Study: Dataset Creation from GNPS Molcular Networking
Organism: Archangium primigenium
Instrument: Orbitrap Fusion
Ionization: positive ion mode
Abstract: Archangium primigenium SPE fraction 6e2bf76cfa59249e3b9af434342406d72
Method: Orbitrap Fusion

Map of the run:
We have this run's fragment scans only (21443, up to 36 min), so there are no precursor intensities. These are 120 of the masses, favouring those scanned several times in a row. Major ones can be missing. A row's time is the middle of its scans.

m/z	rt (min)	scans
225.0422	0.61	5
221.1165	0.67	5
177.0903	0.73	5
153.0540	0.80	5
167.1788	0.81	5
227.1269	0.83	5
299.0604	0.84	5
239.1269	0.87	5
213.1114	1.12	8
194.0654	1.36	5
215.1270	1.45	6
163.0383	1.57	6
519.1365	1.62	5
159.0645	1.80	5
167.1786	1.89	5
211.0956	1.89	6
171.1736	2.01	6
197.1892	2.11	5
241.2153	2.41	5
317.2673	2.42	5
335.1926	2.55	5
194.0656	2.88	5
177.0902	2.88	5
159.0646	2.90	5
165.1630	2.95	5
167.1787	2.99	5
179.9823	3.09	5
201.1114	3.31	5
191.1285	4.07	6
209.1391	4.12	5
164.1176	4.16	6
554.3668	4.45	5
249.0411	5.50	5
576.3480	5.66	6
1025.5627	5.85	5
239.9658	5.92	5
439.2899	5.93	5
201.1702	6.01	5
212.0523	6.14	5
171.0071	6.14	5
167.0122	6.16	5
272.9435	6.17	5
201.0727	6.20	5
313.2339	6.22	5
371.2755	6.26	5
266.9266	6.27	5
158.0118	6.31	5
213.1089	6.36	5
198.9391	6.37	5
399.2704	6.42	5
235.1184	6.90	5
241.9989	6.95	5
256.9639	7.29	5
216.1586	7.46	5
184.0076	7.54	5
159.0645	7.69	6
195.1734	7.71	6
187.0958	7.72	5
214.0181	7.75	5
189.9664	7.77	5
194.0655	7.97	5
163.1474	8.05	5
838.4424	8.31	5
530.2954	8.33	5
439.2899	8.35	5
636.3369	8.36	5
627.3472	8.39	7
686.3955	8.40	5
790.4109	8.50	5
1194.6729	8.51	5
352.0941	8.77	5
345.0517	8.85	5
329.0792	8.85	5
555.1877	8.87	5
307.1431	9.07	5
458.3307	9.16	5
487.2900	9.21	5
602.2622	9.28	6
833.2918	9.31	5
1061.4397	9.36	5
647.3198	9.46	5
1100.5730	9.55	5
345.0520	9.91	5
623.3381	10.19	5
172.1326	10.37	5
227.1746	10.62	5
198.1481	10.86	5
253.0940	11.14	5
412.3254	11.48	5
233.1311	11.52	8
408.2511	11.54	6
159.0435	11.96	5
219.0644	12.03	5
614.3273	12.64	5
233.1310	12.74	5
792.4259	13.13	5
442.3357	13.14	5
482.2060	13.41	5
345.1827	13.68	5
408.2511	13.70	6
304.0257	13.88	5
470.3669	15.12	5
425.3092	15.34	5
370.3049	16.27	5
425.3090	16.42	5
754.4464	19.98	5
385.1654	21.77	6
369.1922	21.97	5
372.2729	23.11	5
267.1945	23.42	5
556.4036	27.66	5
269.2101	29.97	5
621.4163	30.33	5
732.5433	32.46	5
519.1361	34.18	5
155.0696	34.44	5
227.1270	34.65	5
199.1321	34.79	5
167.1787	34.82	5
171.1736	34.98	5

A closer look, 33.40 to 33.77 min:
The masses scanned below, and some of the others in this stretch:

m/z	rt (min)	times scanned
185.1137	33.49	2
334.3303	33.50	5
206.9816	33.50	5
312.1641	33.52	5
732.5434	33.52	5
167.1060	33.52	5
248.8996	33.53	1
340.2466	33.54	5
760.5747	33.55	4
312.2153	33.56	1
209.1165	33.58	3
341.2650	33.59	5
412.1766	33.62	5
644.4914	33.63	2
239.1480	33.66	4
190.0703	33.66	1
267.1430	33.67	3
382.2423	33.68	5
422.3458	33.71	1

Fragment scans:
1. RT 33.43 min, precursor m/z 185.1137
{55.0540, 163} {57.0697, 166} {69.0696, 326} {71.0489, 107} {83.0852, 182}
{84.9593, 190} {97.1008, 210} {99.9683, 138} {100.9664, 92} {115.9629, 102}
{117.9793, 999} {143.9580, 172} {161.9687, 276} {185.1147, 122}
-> Low-mass fragments fit 57.0697 C4H9+. No formula scored well. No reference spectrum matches.

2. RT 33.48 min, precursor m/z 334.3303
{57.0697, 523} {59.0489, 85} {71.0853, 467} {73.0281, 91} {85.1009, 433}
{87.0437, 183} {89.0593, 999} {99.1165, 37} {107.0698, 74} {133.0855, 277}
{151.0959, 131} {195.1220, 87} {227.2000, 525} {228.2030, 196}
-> Ion C19H44NO3+, likely [M+NH4]+ of C19H40O3; structure open.
Assigned peaks: 107.0698: C4H11O3+; 87.0437: C4H7O2+; 85.1009: C6H13+; 73.0281: C3H5O2+; 71.0853: C5H11+; 59.0489: C3H7O+; 57.0697: C4H9+
Candidates for C19H40O3 [M+NH4]+, with the chance of each: 2-(2-pentadecoxyethoxy)ethanol, CCCCCCCCCCCCCCCOCCOCCO (0.46); something else (0.54)

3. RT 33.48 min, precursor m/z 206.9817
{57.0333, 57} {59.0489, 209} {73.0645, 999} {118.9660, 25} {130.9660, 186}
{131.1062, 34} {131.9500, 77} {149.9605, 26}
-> No formula scored well. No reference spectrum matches.

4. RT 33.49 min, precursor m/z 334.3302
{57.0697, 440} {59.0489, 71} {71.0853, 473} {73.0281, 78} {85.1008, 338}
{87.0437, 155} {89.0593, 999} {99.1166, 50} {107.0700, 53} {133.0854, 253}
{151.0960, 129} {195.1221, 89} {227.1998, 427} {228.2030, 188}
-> Ion C19H44NO3+, likely [M+NH4]+ of C19H40O3; structure open.
Assigned peaks: 107.0700: C4H11O3+; 99.1166: C7H15+; 87.0437: C4H7O2+; 85.1008: C6H13+; 73.0281: C3H5O2+; 71.0853: C5H11+; 59.0489: C3H7O+; 57.0697: C4H9+
Candidates for C19H40O3 [M+NH4]+, with the chance of each: 2-(2-pentadecoxyethoxy)ethanol, CCCCCCCCCCCCCCCOCCOCCO (0.46); something else (0.54)

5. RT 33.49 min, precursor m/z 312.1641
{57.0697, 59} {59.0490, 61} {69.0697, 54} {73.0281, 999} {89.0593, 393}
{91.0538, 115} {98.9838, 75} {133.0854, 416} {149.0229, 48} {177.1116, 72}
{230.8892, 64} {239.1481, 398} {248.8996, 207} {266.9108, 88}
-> Ion C12H26NO8+, likely [M+NH4]+ of C12H22O8; structure open.
Assigned peaks: 239.1481: C10H23O6+ loss of C2H3NO2; 177.1116: C8H17O4+; 149.0229: C8H5O3+; 133.0854: C6H13O3+; 91.0538: C7H7+; 89.0593: C4H9O2+; 73.0281: C3H5O2+; 69.0697: C5H9+; 59.0490: C3H7O+; 57.0697: C4H9+
Candidates for C12H22O8 [M+NH4]+, with the chance of each: O=COCCOCCOCCOCCOCCOC=O (in silico) (0.14); O=C(O)CCOCCOCCOCCOCCC(=O)O (0.07); something else (0.79)

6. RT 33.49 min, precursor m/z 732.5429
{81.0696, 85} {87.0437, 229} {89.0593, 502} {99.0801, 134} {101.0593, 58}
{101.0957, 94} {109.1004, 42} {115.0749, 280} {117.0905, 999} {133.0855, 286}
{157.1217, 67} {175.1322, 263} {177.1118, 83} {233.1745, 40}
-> Ion C36H78NO13+, likely [M+NH4]+ of C36H74O13; structure open. Class: Organooxygen compounds.
Assigned peaks: 233.1745: C12H25O4+; 177.1118: C8H17O4+; 175.1322: C9H19O3+; 157.1217: C9H17O2+; 133.0855: C6H13O3+; 117.0905: C6H13O2+; 115.0749: C6H11O2+; 109.1004: C8H13+; 101.0957: C6H13O+; 101.0593: C5H9O2+; 99.0801: C6H11O+; 89.0593: C4H9O2+; 87.0437: C4H7O2+; 81.0696: C6H9+

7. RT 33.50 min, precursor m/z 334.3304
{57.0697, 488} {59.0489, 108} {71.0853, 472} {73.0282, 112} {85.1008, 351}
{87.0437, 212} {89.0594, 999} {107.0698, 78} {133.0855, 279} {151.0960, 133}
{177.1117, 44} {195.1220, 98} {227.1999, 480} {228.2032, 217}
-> Ion C19H44NO3+, likely [M+NH4]+ of C19H40O3; structure open.
Assigned peaks: 107.0698: C4H11O3+; 87.0437: C4H7O2+; 85.1008: C6H13+; 73.0282: C3H5O2+; 71.0853: C5H11+; 59.0489: C3H7O+; 57.0697: C4H9+
Candidates for C19H40O3 [M+NH4]+, with the chance of each: 2-(2-pentadecoxyethoxy)ethanol, CCCCCCCCCCCCCCCOCCOCCO (0.46); something else (0.54)

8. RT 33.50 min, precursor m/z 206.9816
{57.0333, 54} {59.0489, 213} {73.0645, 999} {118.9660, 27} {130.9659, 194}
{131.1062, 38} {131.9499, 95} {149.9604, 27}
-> No formula scored well. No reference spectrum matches.

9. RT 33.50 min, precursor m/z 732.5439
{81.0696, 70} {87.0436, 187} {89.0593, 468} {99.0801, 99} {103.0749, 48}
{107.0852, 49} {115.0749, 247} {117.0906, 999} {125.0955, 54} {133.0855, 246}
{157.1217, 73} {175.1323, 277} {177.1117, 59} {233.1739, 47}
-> Ion C36H78NO13+, likely [M+NH4]+ of C36H74O13; structure open. Class: Organooxygen compounds.
Assigned peaks: 233.1739: C12H25O4+; 177.1117: C8H17O4+; 175.1323: C9H19O3+; 157.1217: C9H17O2+; 133.0855: C6H13O3+; 125.0955: C8H13O+; 117.0906: C6H13O2+; 115.0749: C6H11O2+; 107.0852: C8H11+; 103.0749: C5H11O2+; 99.0801: C6H11O+; 89.0593: C4H9O2+; 87.0436: C4H7O2+; 81.0696: C6H9+

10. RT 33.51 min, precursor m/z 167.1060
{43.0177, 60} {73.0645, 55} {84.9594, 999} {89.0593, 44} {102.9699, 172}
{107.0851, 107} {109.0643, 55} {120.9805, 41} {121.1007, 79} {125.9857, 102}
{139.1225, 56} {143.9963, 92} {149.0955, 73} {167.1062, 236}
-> Ion C10H15O2+, likely [M+H]+ of C10H14O2; structure open. Much of the strong signal is not assigned to this ion.

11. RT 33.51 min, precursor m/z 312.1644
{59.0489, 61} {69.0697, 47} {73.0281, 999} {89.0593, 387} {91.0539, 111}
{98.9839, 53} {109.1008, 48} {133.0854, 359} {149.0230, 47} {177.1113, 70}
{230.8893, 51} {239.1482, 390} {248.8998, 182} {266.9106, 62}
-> Ion C12H26NO8+, likely [M+NH4]+ of C12H22O8; structure open.
Assigned peaks: 239.1482: C10H23O6+ loss of C2H3NO2; 177.1113: C8H17O4+; 149.0230: C8H5O3+; 133.0854: C6H13O3+; 109.1008: C8H13+; 91.0539: C7H7+; 89.0593: C4H9O2+; 73.0281: C3H5O2+; 69.0697: C5H9+; 59.0489: C3H7O+
Candidates for C12H22O8 [M+NH4]+, with the chance of each: O=COCCOCCOCCOCCOCCOC=O (in silico) (0.14); O=C(O)CCOCCOCCOCCOCCC(=O)O (0.07); something else (0.79)

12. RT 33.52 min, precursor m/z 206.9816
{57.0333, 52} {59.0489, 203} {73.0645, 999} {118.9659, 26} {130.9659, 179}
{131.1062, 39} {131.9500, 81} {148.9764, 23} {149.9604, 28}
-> No formula scored well. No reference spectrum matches.

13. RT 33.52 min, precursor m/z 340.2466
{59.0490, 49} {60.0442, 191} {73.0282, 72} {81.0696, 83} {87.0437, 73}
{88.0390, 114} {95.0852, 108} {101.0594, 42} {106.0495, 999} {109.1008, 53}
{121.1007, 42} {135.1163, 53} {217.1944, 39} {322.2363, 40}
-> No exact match. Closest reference: 3-hydroxylauroyl serine, CCCCCCCCCC(O)CC(=O)NC(CO)C(=O)O ([M+H-H2O]+ 286.2013), shifted by +54.0470 (+C4H6). That gives C19H34NO4+. Treat the relationship as a lead only.
Assigned peaks: 322.2363: C19H32NO3+ loss of H2O; 217.1944: C16H25+; 135.1163: C10H15+; 121.1007: C9H13+; 109.1008: C8H13+; 106.0495: C3H8NO3+; 95.0852: C7H11+; 88.0390: C3H6NO2+; 81.0696: C6H9+; 60.0442: C2H6NO+; 59.0490: C3H7O+

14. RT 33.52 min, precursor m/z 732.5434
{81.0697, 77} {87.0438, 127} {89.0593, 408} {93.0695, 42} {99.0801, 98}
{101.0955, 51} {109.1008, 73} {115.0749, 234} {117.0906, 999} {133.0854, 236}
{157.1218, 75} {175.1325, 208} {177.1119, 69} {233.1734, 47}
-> Ion C36H78NO13+, likely [M+NH4]+ of C36H74O13; structure open. Class: Organooxygen compounds.
Assigned peaks: 233.1734: C12H25O4+; 177.1119: C8H17O4+; 175.1325: C9H19O3+; 157.1218: C9H17O2+; 133.0854: C6H13O3+; 117.0906: C6H13O2+; 115.0749: C6H11O2+; 109.1008: C8H13+; 101.0955: C6H13O+; 99.0801: C6H11O+; 93.0695: C7H9+; 89.0593: C4H9O2+; 87.0438: C4H7O2+; 81.0697: C6H9+

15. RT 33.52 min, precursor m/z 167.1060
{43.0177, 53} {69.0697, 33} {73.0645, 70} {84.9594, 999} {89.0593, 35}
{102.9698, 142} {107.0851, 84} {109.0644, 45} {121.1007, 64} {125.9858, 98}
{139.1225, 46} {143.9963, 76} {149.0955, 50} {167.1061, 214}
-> Ion formula probably C10H15O2+. Much of the strong signal is not assigned to this ion.

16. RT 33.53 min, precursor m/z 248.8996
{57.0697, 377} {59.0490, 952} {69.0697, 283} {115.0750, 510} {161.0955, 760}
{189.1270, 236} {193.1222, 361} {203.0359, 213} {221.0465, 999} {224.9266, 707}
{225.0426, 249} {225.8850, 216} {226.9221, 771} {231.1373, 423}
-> No formula scored well. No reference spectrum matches.

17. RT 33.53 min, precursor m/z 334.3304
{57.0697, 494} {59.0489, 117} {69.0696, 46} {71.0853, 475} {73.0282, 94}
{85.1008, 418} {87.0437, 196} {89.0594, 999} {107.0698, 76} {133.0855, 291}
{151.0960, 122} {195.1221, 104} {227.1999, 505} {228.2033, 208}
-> Ion C19H44NO3+, likely [M+NH4]+ of C19H40O3; structure open.
Assigned peaks: 107.0698: C4H11O3+; 87.0437: C4H7O2+; 85.1008: C6H13+; 73.0282: C3H5O2+; 71.0853: C5H11+; 69.0696: C5H9+; 59.0489: C3H7O+; 57.0697: C4H9+
Candidates for C19H40O3 [M+NH4]+, with the chance of each: 2-(2-pentadecoxyethoxy)ethanol, CCCCCCCCCCCCCCCOCCOCCO (0.46); something else (0.54)

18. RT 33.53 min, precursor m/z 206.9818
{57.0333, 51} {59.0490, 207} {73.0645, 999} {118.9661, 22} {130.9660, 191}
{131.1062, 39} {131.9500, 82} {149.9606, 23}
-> No formula scored well. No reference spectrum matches.

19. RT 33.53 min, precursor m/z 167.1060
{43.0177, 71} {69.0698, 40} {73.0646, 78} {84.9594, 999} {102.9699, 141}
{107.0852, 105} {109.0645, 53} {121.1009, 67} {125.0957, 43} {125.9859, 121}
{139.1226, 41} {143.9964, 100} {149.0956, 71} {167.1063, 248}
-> Ion C10H15O2+, likely [M+H]+ of C10H14O2; structure open. Much of the strong signal is not assigned to this ion.

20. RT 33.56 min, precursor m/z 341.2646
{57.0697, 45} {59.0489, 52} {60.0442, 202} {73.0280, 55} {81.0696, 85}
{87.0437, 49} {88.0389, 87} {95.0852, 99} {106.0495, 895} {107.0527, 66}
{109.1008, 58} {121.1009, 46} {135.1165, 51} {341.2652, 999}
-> Low-mass fragments fit 135.1165 C10H15+, 121.1009 C9H13+, 109.1008 C8H13+, 106.0495 C3H8NO3+, 95.0852 C7H11+, 88.0389 C3H6NO2+, 87.0437 C4H7O2+, 81.0696 C6H9+, 73.0280 C3H5O2+, 60.0442 C2H6NO+, 59.0489 C3H7O+, 57.0697 C4H9+. No formula scored well. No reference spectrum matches.

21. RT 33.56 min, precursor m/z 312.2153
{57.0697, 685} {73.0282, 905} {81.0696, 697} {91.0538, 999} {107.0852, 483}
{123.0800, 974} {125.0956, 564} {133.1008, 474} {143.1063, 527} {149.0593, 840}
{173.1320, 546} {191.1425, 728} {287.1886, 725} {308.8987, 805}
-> Ion formula probably C17H30NO4+.
Assigned peaks: 191.1425: C13H19O+; 149.0593: C9H9O2+; 143.1063: C8H15O2+; 133.1008: C10H13+; 125.0956: C8H13O+; 123.0800: C8H11O+; 107.0852: C8H11+; 91.0538: C7H7+; 81.0696: C6H9+; 73.0282: C3H5O2+; 57.0697: C4H9+

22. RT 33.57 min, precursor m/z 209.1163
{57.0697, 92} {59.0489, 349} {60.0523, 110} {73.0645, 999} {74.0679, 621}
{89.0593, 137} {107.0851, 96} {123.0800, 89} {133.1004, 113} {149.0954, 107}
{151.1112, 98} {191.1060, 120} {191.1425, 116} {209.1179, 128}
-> Ion C12H17O3+, likely [M+H]+ of C12H16O3; structure open.
Assigned peaks: 209.1179: precursor; 191.1060: C12H15O2+ loss of H2O; 151.1112: C10H15O+ loss of C2H2O2; 149.0954: C10H13O+ loss of C2H4O2; 133.1004: C10H13+ loss of C2H4O3; 123.0800: C8H11O+ loss of C4H6O2; 107.0851: C8H11+; 73.0645: C4H9O+; 59.0489: C3H7O+; 57.0697: C4H9+

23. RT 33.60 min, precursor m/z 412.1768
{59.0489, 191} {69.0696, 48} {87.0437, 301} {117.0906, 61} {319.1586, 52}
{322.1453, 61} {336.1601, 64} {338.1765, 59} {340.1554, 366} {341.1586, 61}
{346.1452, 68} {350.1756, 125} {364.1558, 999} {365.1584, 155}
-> Low-mass fragments fit 117.0906 C6H13O2+, 87.0437 C4H7O2+, 59.0489 C3H7O+. No formula scored well. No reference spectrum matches.

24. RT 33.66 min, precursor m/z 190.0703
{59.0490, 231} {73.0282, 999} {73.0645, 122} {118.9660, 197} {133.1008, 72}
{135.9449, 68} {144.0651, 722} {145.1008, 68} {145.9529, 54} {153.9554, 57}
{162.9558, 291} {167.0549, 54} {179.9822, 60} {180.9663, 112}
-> Ion C7H12NO5+, likely [M+H]+ of C7H11NO5; structure open.
Assigned peaks: 144.0651: C6H10NO3+ loss of CH2O2; 73.0645: C4H9O+; 73.0282: C3H5O2+; 59.0490: C3H7O+

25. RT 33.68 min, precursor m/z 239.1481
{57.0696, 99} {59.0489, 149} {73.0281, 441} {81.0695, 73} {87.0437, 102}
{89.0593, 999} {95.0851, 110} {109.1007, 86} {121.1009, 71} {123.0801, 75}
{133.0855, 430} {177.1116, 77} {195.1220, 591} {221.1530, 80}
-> [M+H]+ of C10H22O6; a weak lead is pentaethylene glycol, OCCOCCOCCOCCOCCO or something close to it. Class: Organooxygen compounds.
Assigned peaks: 195.1220: C8H19O5+ loss of C2H4O; 177.1116: C8H17O4+ loss of C2H6O2; 133.0855: C6H13O3+; 123.0801: C8H11O+; 121.1009: C9H13+; 109.1007: C8H13+; 95.0851: C7H11+; 89.0593: C4H9O2+; 87.0437: C4H7O2+; 81.0695: C6H9+; 73.0281: C3H5O2+; 59.0489: C3H7O+; 57.0696: C4H9+
Candidates for C10H22O6 [M+H]+, with the chance of each: pentaethylene glycol, OCCOCCOCCOCCOCCO (0.42); something else (0.58)

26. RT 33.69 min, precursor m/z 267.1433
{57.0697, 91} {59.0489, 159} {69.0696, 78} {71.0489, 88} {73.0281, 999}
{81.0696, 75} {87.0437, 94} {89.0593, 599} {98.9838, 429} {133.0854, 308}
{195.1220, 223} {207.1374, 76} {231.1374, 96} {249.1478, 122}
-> Ion C11H23O7+, likely [M+H]+ of C11H22O7; structure open.
Assigned peaks: 195.1220: C8H19O5+ loss of C3H4O2; 133.0854: C6H13O3+; 89.0593: C4H9O2+; 87.0437: C4H7O2+; 81.0696: C6H9+; 73.0281: C3H5O2+; 71.0489: C4H7O+; 69.0696: C5H9+; 59.0489: C3H7O+; 57.0697: C4H9+

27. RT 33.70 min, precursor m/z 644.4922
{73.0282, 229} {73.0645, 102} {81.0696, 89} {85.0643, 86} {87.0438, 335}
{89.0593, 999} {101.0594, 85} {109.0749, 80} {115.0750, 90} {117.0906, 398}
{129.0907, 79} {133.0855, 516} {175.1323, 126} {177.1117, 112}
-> [M+NH4]+ of C32H66O11; a weak lead is CCCCCCCCCCCCOCCOCCOCCOCCOCCOCCOCCOCCOCCOCCO or something close to it.
Assigned peaks: 177.1117: C8H17O4+; 175.1323: C9H19O3+; 133.0855: C6H13O3+; 129.0907: C7H13O2+; 117.0906: C6H13O2+; 115.0750: C6H11O2+; 101.0594: C5H9O2+; 89.0593: C4H9O2+; 87.0438: C4H7O2+; 85.0643: C5H9O+; 81.0696: C6H9+; 73.0645: C4H9O+; 73.0282: C3H5O2+

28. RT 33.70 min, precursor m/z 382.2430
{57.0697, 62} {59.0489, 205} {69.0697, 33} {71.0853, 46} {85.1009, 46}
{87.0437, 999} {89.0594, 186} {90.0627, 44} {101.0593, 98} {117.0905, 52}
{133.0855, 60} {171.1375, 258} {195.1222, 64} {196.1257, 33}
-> Low-mass fragments fit 171.1375 C10H19O2+, 133.0855 C6H13O3+, 117.0905 C6H13O2+, 101.0593 C5H9O2+, 89.0594 C4H9O2+, 87.0437 C4H7O2+, 59.0489 C3H7O+, 57.0697 C4H9+. No formula scored well. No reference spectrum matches.

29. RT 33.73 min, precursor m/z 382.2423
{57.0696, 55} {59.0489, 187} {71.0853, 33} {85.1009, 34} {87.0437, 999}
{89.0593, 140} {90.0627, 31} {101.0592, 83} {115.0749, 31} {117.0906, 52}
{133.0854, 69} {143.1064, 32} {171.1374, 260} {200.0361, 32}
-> Ranked ion formulas (unconfirmed): C17H36NO8+ 0.64. Top candidate: [M+NH4]+ of C17H32O8. If C17H36NO8+: fragments: 171.1374 C10H19O2+, 133.0854 C6H13O3+, 117.0906 C6H13O2+, 101.0592 C5H9O2+, 89.0593 C4H9O2+, 87.0437 C4H7O2+, 59.0489 C3H7O+, 57.0696 C4H9+. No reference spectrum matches.

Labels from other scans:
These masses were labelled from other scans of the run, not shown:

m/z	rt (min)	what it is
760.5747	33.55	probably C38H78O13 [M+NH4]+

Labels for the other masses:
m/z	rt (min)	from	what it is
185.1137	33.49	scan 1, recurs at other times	unassigned (perhaps background, or a peak's tail)
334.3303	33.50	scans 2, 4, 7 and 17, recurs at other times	probably C19H40O3 [M+NH4]+ (perhaps background, or a peak's tail)
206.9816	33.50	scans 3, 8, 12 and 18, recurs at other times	unassigned (perhaps background, or a peak's tail)
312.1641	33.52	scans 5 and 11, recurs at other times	probably C12H22O8 [M+NH4]+ (perhaps background, or a peak's tail)
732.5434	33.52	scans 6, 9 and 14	probably C36H74O13 [M+NH4]+
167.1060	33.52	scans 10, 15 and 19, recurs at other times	probably C10H14O2 [M+H]+ (the spectrum may be mixed) (perhaps background, or a peak's tail)
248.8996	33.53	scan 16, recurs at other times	unassigned (perhaps background, or a peak's tail)
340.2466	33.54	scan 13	C19H34NO4+
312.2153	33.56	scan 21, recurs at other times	tentatively C17H30NO4+ (perhaps background, or a peak's tail)
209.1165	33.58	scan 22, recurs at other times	probably C12H16O3 [M+H]+ (perhaps background, or a peak's tail)
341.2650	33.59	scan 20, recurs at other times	unassigned (perhaps background, or a peak's tail)
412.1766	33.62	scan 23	unassigned
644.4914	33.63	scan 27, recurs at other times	tentatively CCCCCCCCCCCCOCCOCCOCCOCCOCCOCCOCCOCCOCCOCCO or an isomer, C32H66O11 [M+NH4]+, usually a lab contaminant (perhaps background, or a peak's tail)
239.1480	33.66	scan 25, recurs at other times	tentatively pentaethylene glycol or an isomer, C10H22O6 [M+H]+, usually a lab contaminant (perhaps background, or a peak's tail)
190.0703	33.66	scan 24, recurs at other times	probably C7H11NO5 [M+H]+ (perhaps background, or a peak's tail)
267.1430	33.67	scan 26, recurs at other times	probably C11H22O7 [M+H]+ (perhaps background, or a peak's tail)
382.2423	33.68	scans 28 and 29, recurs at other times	unassigned (perhaps background, or a peak's tail)
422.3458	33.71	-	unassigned